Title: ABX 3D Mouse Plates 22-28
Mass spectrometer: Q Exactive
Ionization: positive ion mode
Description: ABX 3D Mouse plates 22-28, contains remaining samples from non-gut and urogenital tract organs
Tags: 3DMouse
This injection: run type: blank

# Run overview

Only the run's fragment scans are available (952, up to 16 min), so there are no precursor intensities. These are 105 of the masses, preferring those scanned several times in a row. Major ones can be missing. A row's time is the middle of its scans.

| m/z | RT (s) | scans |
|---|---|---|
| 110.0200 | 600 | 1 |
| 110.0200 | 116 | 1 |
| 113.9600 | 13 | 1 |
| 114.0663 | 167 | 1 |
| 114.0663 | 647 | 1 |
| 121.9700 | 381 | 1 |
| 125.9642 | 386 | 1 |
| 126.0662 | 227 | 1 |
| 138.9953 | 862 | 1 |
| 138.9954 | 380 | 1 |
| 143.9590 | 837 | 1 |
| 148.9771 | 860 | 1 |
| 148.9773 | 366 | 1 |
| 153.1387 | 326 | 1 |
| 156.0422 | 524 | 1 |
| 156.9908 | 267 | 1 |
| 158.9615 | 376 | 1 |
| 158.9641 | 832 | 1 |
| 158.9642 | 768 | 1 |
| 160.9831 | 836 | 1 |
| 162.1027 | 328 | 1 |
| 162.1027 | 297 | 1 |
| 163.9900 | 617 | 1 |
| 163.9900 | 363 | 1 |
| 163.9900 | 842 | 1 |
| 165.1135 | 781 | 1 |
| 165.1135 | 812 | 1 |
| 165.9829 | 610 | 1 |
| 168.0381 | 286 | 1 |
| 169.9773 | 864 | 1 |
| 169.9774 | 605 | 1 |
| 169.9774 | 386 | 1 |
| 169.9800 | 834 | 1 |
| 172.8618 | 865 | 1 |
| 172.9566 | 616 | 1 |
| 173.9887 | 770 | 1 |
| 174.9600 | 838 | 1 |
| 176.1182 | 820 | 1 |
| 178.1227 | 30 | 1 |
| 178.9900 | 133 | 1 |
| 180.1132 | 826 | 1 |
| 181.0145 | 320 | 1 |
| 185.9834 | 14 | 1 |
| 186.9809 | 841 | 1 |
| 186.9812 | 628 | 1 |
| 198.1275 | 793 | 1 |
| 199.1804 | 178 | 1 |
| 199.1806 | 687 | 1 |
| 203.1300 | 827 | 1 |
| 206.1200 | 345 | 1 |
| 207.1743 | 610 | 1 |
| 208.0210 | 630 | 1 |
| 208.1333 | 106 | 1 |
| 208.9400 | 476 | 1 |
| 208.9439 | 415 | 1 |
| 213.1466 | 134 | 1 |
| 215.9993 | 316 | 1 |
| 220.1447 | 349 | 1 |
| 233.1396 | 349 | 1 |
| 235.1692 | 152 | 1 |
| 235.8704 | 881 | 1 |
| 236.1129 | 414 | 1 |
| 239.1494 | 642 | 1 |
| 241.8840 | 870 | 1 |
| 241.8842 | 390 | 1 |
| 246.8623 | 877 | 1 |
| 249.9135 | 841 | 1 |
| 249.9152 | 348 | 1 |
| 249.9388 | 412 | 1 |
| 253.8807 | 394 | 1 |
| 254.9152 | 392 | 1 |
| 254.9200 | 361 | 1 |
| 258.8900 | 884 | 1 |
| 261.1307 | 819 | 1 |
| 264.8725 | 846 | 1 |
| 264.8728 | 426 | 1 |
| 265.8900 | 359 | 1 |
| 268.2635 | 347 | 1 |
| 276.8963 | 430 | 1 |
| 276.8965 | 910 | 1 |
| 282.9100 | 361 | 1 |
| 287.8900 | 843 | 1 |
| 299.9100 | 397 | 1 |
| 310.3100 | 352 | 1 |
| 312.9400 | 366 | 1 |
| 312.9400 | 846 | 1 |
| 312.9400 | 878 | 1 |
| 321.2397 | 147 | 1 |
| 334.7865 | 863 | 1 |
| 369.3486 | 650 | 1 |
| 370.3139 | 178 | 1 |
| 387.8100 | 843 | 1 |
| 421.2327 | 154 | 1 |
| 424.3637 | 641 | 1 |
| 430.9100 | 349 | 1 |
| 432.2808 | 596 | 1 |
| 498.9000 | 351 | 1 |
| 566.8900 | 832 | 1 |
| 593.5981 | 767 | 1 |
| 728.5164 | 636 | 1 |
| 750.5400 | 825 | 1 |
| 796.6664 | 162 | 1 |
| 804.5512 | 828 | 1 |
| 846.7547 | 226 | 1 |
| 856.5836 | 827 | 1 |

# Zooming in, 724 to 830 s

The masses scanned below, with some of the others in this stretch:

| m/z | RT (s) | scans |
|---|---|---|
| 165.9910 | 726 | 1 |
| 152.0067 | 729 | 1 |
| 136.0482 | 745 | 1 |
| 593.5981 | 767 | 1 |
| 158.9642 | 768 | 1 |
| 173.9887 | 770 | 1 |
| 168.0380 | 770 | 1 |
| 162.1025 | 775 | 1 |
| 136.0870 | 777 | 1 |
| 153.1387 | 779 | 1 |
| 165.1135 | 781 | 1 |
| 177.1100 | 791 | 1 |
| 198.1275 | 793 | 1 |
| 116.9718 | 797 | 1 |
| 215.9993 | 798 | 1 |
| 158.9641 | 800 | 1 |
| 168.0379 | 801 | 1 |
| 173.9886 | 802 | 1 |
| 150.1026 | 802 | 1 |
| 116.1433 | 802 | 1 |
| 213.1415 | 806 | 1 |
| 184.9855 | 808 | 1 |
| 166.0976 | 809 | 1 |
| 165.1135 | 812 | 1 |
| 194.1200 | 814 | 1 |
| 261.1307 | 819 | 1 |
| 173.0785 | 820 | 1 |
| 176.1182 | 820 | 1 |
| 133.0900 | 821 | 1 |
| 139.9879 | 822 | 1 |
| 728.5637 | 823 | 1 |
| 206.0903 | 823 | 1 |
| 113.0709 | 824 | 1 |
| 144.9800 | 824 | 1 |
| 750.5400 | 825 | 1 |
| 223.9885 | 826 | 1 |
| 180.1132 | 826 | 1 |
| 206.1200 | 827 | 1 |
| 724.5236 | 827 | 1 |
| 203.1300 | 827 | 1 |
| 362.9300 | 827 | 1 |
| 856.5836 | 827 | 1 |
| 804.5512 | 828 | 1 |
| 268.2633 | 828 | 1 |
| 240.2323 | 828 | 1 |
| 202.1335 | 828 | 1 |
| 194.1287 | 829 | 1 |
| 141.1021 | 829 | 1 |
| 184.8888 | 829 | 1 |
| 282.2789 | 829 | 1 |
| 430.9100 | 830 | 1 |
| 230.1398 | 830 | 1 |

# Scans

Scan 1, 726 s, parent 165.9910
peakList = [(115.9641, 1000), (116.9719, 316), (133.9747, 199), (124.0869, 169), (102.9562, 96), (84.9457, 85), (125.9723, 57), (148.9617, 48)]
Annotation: Likely inorganic or metal-containing ion. (p = 0.80)

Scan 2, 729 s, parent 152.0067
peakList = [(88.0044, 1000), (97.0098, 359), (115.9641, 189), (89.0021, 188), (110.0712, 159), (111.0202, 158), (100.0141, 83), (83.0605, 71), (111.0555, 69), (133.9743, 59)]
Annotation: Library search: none. No formula scored well.

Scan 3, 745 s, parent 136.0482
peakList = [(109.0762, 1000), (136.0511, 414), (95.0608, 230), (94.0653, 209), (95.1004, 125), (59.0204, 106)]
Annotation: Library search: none. No formula scored well.

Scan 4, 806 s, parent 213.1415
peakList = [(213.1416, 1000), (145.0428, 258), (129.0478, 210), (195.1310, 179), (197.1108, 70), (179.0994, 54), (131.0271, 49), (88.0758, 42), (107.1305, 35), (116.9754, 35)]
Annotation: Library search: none. No formula scored well. Mass differences fit H2O to 195.1310.

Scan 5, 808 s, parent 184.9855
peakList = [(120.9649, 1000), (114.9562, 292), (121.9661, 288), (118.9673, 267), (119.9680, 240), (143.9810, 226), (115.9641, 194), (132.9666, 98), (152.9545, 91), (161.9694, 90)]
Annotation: Likely inorganic or metal-containing ion. (p = 0.80)

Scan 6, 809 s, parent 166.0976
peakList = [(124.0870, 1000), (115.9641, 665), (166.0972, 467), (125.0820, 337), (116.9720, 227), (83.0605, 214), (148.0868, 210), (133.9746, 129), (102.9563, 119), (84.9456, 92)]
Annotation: Ion formula C8H12N3O+; adduct and structure open. This scan alone may not settle the call.

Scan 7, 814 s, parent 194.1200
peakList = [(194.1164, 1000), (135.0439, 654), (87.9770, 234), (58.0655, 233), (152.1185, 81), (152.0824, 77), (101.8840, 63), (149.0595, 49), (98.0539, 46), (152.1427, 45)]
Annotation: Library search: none. No formula scored well.

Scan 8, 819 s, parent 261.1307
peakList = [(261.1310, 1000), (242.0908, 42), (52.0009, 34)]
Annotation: Ion formula C10H22NaO6+; adduct and structure open. This ion alone may not settle the call.

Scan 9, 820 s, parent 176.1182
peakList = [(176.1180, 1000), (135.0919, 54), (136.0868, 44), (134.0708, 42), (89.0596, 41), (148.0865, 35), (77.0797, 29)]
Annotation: Ion formula probably C10H14N3+. (p = 0.80).
Annotated peaks: 134.0708 C7H8N3+; 135.0919 C8H11N2+; 136.0868 C7H10N3+; 148.0865 C8H10N3+; 176.1180 C10H14N3+ (precursor)

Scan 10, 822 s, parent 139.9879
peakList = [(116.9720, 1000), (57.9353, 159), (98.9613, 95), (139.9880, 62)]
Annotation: Likely inorganic or metal-containing ion. (p = 0.80)

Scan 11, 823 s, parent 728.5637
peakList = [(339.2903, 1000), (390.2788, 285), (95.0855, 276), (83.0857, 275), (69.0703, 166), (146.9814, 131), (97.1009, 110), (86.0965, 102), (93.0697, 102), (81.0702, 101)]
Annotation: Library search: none. Ranked ion formulas (unconfirmed): C41H78NO9+ 0.48.

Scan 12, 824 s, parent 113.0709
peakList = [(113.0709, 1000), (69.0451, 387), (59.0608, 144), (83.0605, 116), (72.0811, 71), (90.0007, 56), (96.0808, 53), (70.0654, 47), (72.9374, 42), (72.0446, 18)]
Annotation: C5H9N2O+; most likely C5H8N2O as [M+H]+. No structure assigned. (p = 0.89).
Annotated peaks: 59.0608 C2H7N2+; 69.0451 C3H5N2+; 70.0654 C4H8N+; 72.0446 C3H6NO+; 83.0605 C4H7N2+; 113.0709 C5H9N2O+ (precursor)

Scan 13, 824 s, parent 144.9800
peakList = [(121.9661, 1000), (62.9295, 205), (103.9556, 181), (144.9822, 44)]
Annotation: Likely inorganic or metal-containing ion. This scan alone may not settle the call. (p = 0.74)

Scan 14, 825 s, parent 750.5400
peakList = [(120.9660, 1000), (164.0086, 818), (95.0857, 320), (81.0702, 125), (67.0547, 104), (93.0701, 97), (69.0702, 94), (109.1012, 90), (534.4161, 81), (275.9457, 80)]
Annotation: Ion formula C41H78NNaO7P+; adduct and structure open. (p = 0.92).
Annotated peaks: 67.0547 C5H7+; 69.0702 C5H9+; 81.0702 C6H9+; 93.0701 C7H9+; 95.0857 C7H11+; 109.1012 C8H13+; 164.0086 C2H8NNaO4P+

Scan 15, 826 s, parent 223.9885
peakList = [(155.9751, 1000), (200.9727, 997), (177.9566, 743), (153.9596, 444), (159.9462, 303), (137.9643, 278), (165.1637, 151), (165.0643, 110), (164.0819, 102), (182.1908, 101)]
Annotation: Likely inorganic or metal-containing ion. (p = 0.80)

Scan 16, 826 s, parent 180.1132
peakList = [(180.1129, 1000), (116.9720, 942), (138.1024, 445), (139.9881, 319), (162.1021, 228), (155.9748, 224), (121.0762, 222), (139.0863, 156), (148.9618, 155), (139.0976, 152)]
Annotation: Ion formula probably C9H14N3O+.

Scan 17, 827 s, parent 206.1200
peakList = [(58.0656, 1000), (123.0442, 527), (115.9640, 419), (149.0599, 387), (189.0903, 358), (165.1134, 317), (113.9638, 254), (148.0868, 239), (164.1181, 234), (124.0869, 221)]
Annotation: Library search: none. No formula scored well.

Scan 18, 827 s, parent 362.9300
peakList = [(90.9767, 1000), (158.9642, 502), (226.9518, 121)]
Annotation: Likely salt cluster ion. (p = 0.97)

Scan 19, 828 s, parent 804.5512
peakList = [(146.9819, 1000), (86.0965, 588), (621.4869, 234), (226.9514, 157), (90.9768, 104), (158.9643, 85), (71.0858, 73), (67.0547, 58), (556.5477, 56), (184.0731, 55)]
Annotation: C44H80NNaO8P+; most likely C44H80NO8P as [M+Na]+. No structure assigned. (p = 0.89). Likely class: Glycerophospholipids.
Annotated peaks: 67.0547 C5H7+; 71.0858 C5H11+; 86.0965 C5H12N+; 146.9819 C2H5NaO4P+; 556.5477 C38H70NO+

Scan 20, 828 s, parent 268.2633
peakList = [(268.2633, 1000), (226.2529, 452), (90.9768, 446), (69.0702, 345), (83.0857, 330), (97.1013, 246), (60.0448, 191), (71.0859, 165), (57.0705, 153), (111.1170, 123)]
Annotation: Ion formula probably C17H34NO+. (p = 0.80).
Annotated peaks: 57.0705 C4H9+; 60.0448 C2H6NO+; 69.0702 C5H9+; 71.0859 C5H11+; 83.0857 C6H11+; 97.1013 C7H13+; 111.1170 C8H15+; 226.2529 C15H32N+; 268.2633 C17H34NO+ (precursor)
Candidates for C17H33NO [M+H]+, with the chance of each: N-[(E)-pentadec-2-enyl]acetamide, CCCCCCCCCCCCC=CCNC(C)=O: 27%; something else: 73%

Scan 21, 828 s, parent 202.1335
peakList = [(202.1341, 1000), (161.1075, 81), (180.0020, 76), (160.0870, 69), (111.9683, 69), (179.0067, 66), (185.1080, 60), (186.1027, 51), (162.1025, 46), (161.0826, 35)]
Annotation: Ion formula probably C12H16N3+. (p = 0.83).
Annotated peaks: 160.0870 C9H10N3+; 161.1075 C10H13N2+; 162.1025 C9H12N3+; 185.1080 C12H13N2+; 186.1027 C11H12N3+; 202.1341 C12H16N3+ (precursor)

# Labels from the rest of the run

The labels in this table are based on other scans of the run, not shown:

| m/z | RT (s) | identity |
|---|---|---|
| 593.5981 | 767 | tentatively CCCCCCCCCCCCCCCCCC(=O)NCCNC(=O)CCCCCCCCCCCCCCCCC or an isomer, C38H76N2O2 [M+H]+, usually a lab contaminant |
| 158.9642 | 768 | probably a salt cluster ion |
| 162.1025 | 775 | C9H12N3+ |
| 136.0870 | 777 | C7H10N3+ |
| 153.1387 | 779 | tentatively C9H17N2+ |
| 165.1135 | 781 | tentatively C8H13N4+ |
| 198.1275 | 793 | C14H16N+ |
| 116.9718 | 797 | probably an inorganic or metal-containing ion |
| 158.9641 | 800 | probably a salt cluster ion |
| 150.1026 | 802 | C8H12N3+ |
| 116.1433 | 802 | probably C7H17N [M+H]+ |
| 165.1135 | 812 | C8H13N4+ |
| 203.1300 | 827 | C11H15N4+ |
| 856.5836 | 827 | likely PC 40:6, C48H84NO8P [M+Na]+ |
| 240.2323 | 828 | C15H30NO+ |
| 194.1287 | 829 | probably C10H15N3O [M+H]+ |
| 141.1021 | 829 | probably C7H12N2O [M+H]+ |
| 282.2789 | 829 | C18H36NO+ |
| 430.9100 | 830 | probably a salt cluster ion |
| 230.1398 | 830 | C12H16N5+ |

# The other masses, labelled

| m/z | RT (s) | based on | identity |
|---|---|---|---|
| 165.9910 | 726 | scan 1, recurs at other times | probably an inorganic or metal-containing ion (perhaps background, or a peak's tail) |
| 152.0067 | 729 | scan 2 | unlabelled |
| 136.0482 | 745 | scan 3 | unlabelled |
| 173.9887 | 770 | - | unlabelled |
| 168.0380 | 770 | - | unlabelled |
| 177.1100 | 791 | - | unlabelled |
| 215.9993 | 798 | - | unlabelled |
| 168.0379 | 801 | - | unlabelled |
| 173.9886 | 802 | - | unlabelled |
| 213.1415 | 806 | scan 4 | unlabelled |
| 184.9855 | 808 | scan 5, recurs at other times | probably an inorganic or metal-containing ion (perhaps background, or a peak's tail) |
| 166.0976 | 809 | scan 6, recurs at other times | probably C8H12N3O+ (perhaps background, or a peak's tail) |
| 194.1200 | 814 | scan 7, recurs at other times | unlabelled (perhaps background, or a peak's tail) |
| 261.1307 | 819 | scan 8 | probably C10H22NaO6+ |
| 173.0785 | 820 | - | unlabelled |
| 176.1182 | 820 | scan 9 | tentatively C10H14N3+ |
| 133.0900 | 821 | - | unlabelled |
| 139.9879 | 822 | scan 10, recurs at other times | probably an inorganic or metal-containing ion (perhaps background, or a peak's tail) |
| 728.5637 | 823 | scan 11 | unlabelled |
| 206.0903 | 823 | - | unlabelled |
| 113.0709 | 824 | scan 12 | probably C5H8N2O [M+H]+ |
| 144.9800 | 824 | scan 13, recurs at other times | probably an inorganic or metal-containing ion (perhaps background, or a peak's tail) |
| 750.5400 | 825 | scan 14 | C41H78NNaO7P+ |
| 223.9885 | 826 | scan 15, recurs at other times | probably an inorganic or metal-containing ion (perhaps background, or a peak's tail) |
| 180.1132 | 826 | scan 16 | tentatively C9H14N3O+ |
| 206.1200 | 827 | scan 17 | unlabelled |
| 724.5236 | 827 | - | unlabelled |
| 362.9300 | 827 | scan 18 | probably a salt cluster ion |
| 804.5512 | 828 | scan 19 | probably C44H80NO8P [M+Na]+ |
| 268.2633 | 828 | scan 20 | tentatively C17H34NO+ |
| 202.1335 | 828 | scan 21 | tentatively C12H16N3+ |
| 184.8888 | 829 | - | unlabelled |